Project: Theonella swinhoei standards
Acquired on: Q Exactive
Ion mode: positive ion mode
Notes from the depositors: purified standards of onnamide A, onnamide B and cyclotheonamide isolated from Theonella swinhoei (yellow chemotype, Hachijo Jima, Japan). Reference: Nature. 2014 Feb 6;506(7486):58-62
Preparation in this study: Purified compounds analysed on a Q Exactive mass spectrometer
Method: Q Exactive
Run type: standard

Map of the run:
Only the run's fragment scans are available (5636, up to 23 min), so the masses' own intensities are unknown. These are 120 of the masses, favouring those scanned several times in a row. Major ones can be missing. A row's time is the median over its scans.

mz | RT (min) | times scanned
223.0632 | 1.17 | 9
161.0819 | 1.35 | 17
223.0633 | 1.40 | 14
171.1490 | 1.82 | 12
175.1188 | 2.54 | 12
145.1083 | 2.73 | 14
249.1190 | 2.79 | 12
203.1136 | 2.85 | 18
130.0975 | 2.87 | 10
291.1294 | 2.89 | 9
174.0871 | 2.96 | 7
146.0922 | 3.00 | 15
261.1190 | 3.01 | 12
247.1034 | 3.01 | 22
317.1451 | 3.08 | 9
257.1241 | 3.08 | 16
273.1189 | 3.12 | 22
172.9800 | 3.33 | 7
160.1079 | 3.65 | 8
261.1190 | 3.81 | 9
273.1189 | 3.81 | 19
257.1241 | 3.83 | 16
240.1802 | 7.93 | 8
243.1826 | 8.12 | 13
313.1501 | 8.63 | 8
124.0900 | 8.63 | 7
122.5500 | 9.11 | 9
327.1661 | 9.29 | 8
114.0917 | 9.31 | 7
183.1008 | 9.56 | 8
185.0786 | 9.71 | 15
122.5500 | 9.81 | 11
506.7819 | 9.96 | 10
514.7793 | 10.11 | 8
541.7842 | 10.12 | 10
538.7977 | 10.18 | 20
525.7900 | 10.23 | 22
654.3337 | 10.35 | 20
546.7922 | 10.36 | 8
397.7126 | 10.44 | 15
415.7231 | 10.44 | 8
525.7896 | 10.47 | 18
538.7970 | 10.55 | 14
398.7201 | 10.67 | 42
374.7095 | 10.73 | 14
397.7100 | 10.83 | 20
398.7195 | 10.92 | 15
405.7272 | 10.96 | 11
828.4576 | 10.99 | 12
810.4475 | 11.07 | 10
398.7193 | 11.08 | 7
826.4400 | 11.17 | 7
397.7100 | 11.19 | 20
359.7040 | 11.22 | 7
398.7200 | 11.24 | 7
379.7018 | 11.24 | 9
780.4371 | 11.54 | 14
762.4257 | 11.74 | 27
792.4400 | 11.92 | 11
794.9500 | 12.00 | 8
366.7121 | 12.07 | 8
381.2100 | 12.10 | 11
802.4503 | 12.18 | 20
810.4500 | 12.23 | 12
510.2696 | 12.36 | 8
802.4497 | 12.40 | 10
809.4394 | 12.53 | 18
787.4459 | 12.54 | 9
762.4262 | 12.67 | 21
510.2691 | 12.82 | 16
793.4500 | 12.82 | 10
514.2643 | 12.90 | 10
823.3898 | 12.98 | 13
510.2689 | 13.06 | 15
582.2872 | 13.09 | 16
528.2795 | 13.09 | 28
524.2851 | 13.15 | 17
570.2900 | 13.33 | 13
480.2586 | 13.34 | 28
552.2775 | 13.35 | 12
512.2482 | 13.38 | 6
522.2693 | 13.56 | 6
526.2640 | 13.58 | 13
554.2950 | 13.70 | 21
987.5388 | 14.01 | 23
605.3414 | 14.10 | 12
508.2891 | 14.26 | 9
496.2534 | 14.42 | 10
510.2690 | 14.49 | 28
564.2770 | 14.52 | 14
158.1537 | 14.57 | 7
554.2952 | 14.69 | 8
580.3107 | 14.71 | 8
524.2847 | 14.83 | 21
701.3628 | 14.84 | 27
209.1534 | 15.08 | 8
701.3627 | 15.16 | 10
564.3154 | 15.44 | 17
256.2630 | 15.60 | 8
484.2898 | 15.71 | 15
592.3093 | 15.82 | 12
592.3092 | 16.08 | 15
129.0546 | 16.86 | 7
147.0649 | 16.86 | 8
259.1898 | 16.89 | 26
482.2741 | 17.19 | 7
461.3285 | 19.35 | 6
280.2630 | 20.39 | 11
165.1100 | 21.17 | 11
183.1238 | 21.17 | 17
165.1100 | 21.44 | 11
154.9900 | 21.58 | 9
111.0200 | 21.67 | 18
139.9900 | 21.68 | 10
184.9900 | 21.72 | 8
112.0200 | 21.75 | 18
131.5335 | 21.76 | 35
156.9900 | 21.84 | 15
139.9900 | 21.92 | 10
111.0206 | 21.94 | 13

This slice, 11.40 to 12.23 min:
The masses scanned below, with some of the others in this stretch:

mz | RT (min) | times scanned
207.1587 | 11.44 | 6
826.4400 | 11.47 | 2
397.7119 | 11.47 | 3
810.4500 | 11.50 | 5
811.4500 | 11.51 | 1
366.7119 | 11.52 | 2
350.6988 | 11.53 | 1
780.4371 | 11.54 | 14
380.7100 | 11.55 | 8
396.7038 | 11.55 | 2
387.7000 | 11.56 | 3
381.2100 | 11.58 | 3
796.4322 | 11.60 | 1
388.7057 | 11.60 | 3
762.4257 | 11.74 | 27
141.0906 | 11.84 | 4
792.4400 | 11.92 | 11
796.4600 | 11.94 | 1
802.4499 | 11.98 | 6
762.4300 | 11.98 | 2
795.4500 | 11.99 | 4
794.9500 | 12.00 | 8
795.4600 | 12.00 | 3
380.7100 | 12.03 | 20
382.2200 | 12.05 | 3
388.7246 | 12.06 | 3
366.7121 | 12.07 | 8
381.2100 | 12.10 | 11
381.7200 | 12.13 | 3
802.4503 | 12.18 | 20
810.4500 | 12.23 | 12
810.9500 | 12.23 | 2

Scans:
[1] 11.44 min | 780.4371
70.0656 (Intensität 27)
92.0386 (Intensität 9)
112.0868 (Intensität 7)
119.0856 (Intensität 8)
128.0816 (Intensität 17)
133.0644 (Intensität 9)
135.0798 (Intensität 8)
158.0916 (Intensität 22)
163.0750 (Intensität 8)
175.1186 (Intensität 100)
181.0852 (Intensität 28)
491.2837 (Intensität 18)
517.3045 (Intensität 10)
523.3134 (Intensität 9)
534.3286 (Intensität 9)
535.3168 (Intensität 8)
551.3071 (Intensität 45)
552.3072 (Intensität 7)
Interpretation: Tentatively 13-des-O-methylonnamide A, C=C1CC(OC)(C(O)C(=O)NC2OCOC3C2OC(CC(O)CCCC=CC=CC=CC(=O)NC(CCCNC(=N)N)C(=O)O)C(C)(C)C3O)OC(C)C1C or a related isomer (C38H61N5O12, [M+H]+). Likely class: Carboxylic acids and derivatives.
Possible structures for C38H61N5O12 [M+H]+ (probability): 13-des-O-methylonnamide A, C=C1CC(OC)(C(O)C(=O)NC2OCOC3C2OC(CC(O)CCCC=CC=CC=CC(=O)NC(CCCNC(=N)N)C(=O)O)C(C)(C)C3O)OC(C)C1C, p=18%; icadamide C, C=C1CC(OC)(C(O)C(=O)NC2OCOC3C2OC(CC(C=CCC=CC=CC(=O)NC(CCCNC(=N)N)C(=O)O)OC)C(C)(C)C3OC)OC(C)C1C, p=15%; pseudoonnamide A, C=C1CC(O)(C(O)C(=O)NC2OCOC3C2OC(CC(O)CCCC=CC=CC=CC(=O)NC(CCCNC(=N)N)C(=O)O)C(C)(C)C3OC)OC(C)C1C, p=7%; none of these, p=60%
Annotated peaks: 70.0656 = C4H8N+; 112.0868 = C5H10N3+; 119.0856 = C9H11+; 128.0816 = C5H10N3O+; 133.0644 = C9H9O+; 163.0750 = C10H11O2+; 175.1186 = C6H15N4O2+; 181.0852 = C8H11N3O2+•; 491.2837 = C19H43N2O12+

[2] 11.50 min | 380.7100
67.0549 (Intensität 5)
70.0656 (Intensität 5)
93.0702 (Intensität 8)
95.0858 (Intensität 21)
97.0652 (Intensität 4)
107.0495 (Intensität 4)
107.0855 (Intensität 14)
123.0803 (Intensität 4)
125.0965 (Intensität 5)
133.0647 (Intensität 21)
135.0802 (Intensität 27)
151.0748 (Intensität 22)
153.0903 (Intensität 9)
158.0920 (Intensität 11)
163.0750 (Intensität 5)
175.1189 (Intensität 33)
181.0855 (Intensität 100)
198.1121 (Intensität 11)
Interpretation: Small ions: 107.0855 C8H11+, 95.0858 C7H11+, 93.0702 C7H9+, 70.0656 C4H8N+. No confident formula. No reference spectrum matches.

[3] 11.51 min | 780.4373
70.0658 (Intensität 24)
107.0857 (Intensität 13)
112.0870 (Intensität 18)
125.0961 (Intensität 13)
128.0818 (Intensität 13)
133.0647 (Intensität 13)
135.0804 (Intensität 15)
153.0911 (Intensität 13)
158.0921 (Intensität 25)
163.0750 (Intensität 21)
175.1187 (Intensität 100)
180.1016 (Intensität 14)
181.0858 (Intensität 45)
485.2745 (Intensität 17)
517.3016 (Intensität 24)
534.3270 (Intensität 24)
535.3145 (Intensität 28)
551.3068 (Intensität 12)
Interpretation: Likely formula C38H61N5O12 ([M+H]+, ion C38H62N5O12+). Likely class: Carboxylic acids and derivatives.
Possible structures for C38H61N5O12 [M+H]+ (probability): pseudoonnamide A, C=C1CC(O)(C(O)C(=O)NC2OCOC3C2OC(CC(O)CCCC=CC=CC=CC(=O)NC(CCCNC(=N)N)C(=O)O)C(C)(C)C3OC)OC(C)C1C, p=19%; 13-des-O-methylonnamide A, C=C1CC(OC)(C(O)C(=O)NC2OCOC3C2OC(CC(O)CCCC=CC=CC=CC(=O)NC(CCCNC(=N)N)C(=O)O)C(C)(C)C3O)OC(C)C1C, p=10%; icadamide C, C=C1CC(OC)(C(O)C(=O)NC2OCOC3C2OC(CC(C=CCC=CC=CC(=O)NC(CCCNC(=N)N)C(=O)O)OC)C(C)(C)C3OC)OC(C)C1C, p=9%; none of these, p=62%
Annotated peaks: 70.0658 = C4H8N+; 107.0857 = C8H11+; 112.0870 = C5H10N3+; 125.0961 = C8H13O+; 128.0818 = C5H10N3O+; 133.0647 = C9H9O+; 135.0804 = C9H11O+; 153.0911 = C9H13O2+; 158.0921 = C6H12N3O2+; 163.0750 = C10H11O2+; 175.1187 = C6H15N4O2+; 180.1016 = C10H14NO2+; 181.0858 = C10H13O3+

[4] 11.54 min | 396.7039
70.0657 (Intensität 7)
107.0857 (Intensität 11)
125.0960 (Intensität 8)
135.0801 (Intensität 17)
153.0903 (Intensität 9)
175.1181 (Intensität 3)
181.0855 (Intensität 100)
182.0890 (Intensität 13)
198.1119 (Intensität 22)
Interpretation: Small ions: 107.0857 C8H11+, 70.0657 C4H8N+. No confident formula. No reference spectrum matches.

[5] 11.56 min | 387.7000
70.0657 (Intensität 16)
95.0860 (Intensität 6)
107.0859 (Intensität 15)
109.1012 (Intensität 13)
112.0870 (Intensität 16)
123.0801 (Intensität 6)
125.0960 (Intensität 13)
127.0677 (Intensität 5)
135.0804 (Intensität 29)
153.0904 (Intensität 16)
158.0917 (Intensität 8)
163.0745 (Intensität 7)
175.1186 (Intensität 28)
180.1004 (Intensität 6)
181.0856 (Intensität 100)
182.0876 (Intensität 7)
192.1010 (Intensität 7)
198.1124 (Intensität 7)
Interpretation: Small ions: 112.0870 C5H10N3+, 109.1012 C8H13+, 107.0859 C8H11+, 95.0860 C7H11+, 70.0657 C4H8N+. Commonly read as 70.0657 (proline immonium), though other structures fit. No confident formula. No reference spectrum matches.

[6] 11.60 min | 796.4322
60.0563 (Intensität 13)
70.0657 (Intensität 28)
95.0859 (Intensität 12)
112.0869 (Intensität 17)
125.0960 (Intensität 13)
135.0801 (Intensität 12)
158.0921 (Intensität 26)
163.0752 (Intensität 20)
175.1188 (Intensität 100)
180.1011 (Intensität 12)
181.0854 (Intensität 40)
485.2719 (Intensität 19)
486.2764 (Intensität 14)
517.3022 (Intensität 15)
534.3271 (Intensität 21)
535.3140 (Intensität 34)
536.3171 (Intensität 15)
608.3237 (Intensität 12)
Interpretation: Likely formula C38H61N5O13 ([M+H]+, ion C38H62N5O13+). Likely class: Carboxylic acids and derivatives.
Annotated peaks: 70.0657 = C4H8N+; 95.0859 = C7H11+; 112.0869 = C5H10N3+; 125.0960 = C8H13O+; 135.0801 = C9H11O+; 158.0921 = C6H12N3O2+; 163.0752 = C10H11O2+; 175.1188 = C6H15N4O2+; 180.1011 = C8H12N4O+•; 485.2719 = C20H41N2O11+; 486.2764 = C18H40N5O10+; 608.3237 = C35H46NO8+

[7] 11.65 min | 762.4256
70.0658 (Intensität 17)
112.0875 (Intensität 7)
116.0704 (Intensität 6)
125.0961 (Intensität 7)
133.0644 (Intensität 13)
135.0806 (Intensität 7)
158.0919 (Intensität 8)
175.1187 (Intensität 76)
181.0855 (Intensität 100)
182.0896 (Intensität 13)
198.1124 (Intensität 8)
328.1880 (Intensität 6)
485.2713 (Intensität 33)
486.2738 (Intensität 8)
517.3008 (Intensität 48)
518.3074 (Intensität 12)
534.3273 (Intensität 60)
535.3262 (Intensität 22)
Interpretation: Tentative composition C38H60N5O11+.
Annotated peaks: 70.0658 = C4H8N+; 112.0875 = C5H10N3+; 116.0704 = C5H10NO2+; 125.0961 = C8H13O+; 133.0644 = C9H9O+; 135.0806 = C9H11O+; 158.0919 = C6H12N3O2+; 175.1187 = C6H15N4O2+; 181.0855 = C10H13O3+; 198.1124 = C10H16NO3+; 328.1880 = C15H26N3O5+; 485.2713 = C20H41N2O11+; 518.3074 = C24H44N3O9+

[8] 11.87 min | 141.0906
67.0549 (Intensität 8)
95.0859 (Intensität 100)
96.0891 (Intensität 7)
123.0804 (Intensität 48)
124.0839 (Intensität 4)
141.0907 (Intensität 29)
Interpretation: Composition C8H13O2+; not identified further.
Annotated peaks: 67.0549 = C5H7+; 95.0859 = C7H11+; 123.0804 = C8H11O+; 141.0907 = C8H13O2+ (precursor)

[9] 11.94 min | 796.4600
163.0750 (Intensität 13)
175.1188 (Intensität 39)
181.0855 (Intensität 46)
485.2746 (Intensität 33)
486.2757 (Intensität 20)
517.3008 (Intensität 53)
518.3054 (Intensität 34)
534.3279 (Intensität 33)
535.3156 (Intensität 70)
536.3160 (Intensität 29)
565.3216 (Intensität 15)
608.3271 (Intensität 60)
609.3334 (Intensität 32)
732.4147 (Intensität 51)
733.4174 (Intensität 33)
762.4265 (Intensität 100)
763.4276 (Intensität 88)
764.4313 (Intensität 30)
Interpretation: No confident formula. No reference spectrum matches.

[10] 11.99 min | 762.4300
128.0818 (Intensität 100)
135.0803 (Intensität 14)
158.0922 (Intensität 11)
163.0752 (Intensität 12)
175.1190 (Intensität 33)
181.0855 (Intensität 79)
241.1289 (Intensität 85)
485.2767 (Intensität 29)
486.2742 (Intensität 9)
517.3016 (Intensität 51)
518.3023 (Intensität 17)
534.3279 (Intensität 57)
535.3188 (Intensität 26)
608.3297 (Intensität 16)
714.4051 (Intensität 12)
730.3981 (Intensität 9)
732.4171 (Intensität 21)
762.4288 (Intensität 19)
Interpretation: Tentative composition C38H60N5O11+.
Annotated peaks: 128.0818 = C5H10N3O+; 135.0803 = C9H11O+; 158.0922 = C6H12N3O2+; 163.0752 = C10H11O2+; 175.1190 = C6H15N4O2+; 181.0855 = C10H13O3+; 241.1289 = C9H21O7+; 535.3188 = C32H43N2O5+; 608.3297 = C29H46N5O9+; 732.4171 = C37H58N5O10+; 762.4288 = C38H60N5O11+ (precursor)

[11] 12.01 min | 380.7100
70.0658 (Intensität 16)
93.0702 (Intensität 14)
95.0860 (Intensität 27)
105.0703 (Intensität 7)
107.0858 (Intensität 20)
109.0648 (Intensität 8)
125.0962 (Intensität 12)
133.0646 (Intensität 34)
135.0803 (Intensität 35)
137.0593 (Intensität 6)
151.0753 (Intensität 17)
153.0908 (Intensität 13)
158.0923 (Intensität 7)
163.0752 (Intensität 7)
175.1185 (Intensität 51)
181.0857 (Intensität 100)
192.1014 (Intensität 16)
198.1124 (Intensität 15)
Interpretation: Small ions: 158.0923 C6H12N3O2+, 107.0858 C8H11+, 105.0703 C8H9+, 95.0860 C7H11+, 93.0702 C7H9+, 70.0658 C4H8N+. Commonly read as 70.0658 (proline immonium), though other structures fit. No confident formula. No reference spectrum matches.

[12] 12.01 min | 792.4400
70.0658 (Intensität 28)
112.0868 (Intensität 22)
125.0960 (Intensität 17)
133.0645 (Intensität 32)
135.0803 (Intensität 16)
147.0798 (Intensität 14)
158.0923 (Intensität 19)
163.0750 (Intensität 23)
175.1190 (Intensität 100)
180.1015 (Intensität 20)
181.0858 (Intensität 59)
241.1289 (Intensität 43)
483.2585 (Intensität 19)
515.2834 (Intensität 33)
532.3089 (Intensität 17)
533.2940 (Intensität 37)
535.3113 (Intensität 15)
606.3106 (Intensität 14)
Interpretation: [M+H]+ of C39H61N5O12; best candidate, uncertain: 11-oxoonnamide A, C=C1CC(OC)(C(O)C(=O)NC2OCOC3C2OC(CC(=O)CCCC=CC=CC=CC(=O)NC(CCCNC(=N)N)C(=O)O)C(C)(C)C3OC)OC(C)C1C. A better scan would help confirm this.
Possible structures for C39H61N5O12 [M+H]+ (probability): 11-oxoonnamide A, C=C1CC(OC)(C(O)C(=O)NC2OCOC3C2OC(CC(=O)CCCC=CC=CC=CC(=O)NC(CCCNC(=N)N)C(=O)O)C(C)(C)C3OC)OC(C)C1C, p=58%; none of these, p=42%
Annotated peaks: 70.0658 = C4H8N+; 112.0868 = C5H10N3+; 125.0960 = C8H13O+; 133.0645 = C9H9O+; 135.0803 = C9H11O+; 147.0798 = C8H9N3+•; 158.0923 = C6H12N3O2+; 163.0750 = C10H11O2+; 175.1190 = C6H15N4O2+; 180.1015 = C10H14NO2+; 181.0858 = C10H13O3+; 241.1289 = C9H21O7+; 515.2834 = C21H43N2O12+; 532.3089 = C21H46N3O12+; 606.3106 = C26H46N4O12+•

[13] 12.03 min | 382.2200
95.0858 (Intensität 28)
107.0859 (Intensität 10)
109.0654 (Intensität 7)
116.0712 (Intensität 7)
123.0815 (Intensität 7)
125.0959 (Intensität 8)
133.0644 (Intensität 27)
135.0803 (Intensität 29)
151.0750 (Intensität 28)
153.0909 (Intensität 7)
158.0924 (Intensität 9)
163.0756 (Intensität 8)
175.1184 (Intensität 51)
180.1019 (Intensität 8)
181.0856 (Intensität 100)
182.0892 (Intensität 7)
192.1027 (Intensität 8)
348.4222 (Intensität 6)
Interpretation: Small ions: 158.0924 C6H12N3O2+, 123.0815 C8H11O+, 116.0712 C5H10NO2+, 109.0654 C7H9O+, 107.0859 C8H11+, 95.0858 C7H11+. No confident formula. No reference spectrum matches.

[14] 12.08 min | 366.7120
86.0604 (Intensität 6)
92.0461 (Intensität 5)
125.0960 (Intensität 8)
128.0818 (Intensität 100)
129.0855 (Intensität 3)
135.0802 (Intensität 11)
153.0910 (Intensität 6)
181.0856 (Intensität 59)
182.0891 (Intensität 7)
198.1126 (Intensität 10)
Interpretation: Small ions: 128.0818 C5H10N3O+, 86.0604 C4H8NO+. No confident formula. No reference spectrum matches.

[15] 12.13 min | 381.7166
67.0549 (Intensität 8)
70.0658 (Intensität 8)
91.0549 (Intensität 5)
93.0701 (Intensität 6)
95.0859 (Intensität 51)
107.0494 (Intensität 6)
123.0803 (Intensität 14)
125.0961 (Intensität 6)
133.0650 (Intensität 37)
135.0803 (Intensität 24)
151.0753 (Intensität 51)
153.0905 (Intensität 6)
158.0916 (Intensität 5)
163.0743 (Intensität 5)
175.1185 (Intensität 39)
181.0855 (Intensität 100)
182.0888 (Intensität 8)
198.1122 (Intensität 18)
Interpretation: Small ions: 107.0494 C7H7O+, 95.0859 C7H11+, 93.0701 C7H9+, 91.0549 C7H7+, 70.0658 C4H8N+, 67.0549 C5H7+. No confident formula. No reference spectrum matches.

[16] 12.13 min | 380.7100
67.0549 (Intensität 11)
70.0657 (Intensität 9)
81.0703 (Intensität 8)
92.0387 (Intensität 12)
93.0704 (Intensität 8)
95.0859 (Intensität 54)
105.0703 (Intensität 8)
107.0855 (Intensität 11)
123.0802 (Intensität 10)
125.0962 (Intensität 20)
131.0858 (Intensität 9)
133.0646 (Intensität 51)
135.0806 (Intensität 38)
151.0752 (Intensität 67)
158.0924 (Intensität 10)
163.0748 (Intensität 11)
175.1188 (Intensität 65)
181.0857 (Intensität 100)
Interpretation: Small ions: 158.0924 C6H12N3O2+, 135.0806 C9H11O+, 131.0858 C10H11+, 107.0855 C8H11+, 105.0703 C8H9+, 95.0859 C7H11+, 93.0704 C7H9+, 81.0703 C6H9+, 70.0657 C4H8N+, 67.0549 C5H7+. No confident formula. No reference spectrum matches.

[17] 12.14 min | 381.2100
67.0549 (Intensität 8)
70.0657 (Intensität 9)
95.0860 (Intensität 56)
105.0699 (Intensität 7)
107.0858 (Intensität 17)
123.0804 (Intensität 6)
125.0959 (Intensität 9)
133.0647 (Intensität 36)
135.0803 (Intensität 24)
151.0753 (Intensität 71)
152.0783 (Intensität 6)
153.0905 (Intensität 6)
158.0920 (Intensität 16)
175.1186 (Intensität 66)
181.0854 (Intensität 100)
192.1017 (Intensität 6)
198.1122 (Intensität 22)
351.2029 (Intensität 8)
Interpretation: Small ions: 107.0858 C8H11+, 105.0699 C8H9+, 95.0860 C7H11+, 70.0657 C4H8N+, 67.0549 C5H7+. No confident formula. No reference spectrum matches.

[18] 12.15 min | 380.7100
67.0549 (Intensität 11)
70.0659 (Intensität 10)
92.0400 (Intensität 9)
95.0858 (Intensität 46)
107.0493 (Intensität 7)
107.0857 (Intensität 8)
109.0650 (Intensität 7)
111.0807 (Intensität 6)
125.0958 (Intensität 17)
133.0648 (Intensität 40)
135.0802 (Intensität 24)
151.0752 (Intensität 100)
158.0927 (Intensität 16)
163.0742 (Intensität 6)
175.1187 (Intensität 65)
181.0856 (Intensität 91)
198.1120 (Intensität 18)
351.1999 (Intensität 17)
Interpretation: Small ions: 158.0927 C6H12N3O2+, 111.0807 C7H11O+, 109.0650 C7H9O+, 107.0857 C8H11+, 107.0493 C7H7O+, 95.0858 C7H11+, 70.0659 C4H8N+, 67.0549 C5H7+. No confident formula. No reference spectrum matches.

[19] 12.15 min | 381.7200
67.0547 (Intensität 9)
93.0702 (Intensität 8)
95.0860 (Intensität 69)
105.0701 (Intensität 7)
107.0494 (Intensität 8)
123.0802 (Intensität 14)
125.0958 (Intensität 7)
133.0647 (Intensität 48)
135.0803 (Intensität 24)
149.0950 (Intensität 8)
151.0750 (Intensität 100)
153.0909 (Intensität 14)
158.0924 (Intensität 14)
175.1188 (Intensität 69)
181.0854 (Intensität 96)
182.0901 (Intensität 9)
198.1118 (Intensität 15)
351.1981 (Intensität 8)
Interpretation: Small ions: 158.0924 C6H12N3O2+, 107.0494 C7H7O+, 105.0701 C8H9+, 95.0860 C7H11+, 93.0702 C7H9+, 67.0547 C5H7+. No confident formula. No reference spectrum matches.

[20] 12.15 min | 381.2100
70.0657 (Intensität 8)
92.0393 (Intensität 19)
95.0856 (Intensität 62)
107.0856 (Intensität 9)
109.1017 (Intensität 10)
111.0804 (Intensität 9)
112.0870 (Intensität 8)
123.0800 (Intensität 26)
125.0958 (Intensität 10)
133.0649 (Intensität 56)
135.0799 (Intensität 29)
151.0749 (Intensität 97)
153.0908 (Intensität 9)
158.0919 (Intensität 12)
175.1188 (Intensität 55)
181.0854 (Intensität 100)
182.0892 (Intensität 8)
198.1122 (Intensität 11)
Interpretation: Small ions: 112.0870 C5H10N3+, 109.1017 C8H13+, 107.0856 C8H11+, 95.0856 C7H11+, 70.0657 C4H8N+. No confident formula. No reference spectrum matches.

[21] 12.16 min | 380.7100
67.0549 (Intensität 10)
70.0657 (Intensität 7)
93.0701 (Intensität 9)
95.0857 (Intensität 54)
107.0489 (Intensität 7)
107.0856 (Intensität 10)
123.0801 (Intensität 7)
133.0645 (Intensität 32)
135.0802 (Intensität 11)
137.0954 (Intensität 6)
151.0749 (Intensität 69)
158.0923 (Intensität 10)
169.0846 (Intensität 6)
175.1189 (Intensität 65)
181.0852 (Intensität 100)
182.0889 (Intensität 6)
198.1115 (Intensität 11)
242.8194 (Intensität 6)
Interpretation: Small ions: 158.0923 C6H12N3O2+, 107.0856 C8H11+, 95.0857 C7H11+, 93.0701 C7H9+, 70.0657 C4H8N+, 67.0549 C5H7+. No confident formula. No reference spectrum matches.

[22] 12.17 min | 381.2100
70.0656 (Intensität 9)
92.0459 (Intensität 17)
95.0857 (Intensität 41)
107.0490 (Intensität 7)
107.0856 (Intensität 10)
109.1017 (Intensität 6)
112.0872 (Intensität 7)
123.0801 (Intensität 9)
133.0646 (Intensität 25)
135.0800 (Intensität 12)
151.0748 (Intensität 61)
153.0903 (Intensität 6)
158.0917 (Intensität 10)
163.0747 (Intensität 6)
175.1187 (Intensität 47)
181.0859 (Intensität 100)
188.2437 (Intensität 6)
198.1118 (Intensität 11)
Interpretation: Small ions: 112.0872 C5H10N3+, 109.1017 C8H13+, 107.0856 C8H11+, 95.0857 C7H11+, 70.0656 C4H8N+. No confident formula. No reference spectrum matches.

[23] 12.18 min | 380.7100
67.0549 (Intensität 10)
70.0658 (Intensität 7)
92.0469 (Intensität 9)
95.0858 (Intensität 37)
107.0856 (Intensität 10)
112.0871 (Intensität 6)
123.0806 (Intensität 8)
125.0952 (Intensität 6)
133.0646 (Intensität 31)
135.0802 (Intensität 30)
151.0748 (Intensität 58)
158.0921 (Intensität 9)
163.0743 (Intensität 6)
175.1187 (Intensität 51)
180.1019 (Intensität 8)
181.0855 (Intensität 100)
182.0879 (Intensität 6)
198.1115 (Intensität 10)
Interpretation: Small ions: 158.0921 C6H12N3O2+, 123.0806 C8H11O+, 112.0871 C5H10N3+, 107.0856 C8H11+, 95.0858 C7H11+, 70.0658 C4H8N+, 67.0549 C5H7+. No confident formula. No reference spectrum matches.

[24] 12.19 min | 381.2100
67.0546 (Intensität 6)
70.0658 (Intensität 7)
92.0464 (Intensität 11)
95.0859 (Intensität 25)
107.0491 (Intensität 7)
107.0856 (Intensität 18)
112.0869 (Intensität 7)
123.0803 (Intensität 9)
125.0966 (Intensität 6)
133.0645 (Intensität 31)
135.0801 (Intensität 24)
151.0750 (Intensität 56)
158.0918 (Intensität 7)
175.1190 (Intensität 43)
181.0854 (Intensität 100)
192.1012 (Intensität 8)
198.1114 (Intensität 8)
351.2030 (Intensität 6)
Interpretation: Small ions: 125.0966 C8H13O+, 112.0869 C5H10N3+, 107.0856 C8H11+, 95.0859 C7H11+, 70.0658 C4H8N+, 67.0546 C5H7+. No confident formula. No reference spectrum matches.

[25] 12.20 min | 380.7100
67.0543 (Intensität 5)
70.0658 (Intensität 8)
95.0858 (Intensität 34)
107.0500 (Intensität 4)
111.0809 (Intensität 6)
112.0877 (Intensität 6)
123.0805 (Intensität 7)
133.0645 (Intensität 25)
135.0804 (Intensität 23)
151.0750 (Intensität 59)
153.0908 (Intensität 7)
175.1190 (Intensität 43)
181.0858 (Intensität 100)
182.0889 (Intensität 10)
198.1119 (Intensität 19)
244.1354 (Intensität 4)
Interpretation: Small ions: 111.0809 C7H11O+, 95.0858 C7H11+, 70.0658 C4H8N+. No confident formula. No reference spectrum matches.

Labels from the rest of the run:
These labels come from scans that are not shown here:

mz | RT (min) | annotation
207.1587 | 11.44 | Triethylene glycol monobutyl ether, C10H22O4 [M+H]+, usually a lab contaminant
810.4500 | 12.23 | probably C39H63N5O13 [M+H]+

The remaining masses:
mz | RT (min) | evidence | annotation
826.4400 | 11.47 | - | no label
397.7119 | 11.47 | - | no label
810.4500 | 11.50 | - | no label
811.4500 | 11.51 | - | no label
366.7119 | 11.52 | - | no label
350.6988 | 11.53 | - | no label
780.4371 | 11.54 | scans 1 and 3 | tentatively 13-des-O-methylonnamide A or an isomer, C38H61N5O12 [M+H]+
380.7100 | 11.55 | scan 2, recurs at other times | no label (perhaps background, or a peak's tail)
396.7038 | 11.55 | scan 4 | no label
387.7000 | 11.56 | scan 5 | no label
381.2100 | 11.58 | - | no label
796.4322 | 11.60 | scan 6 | probably C38H61N5O13 [M+H]+
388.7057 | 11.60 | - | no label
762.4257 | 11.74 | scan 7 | tentatively C38H60N5O11+
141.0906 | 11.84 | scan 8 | C8H13O2+
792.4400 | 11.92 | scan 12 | tentatively 11-oxoonnamide A, C39H61N5O12 [M+H]+
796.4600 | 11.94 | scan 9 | no label
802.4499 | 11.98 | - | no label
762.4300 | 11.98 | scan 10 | tentatively C38H60N5O11+
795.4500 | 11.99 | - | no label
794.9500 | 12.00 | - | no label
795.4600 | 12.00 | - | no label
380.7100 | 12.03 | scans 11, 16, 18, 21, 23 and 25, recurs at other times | no label (perhaps background, or a peak's tail)
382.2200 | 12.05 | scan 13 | no label
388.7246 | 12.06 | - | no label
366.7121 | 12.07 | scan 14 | no label
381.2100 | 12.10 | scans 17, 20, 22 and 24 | no label
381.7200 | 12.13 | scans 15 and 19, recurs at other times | no label (perhaps background, or a peak's tail)
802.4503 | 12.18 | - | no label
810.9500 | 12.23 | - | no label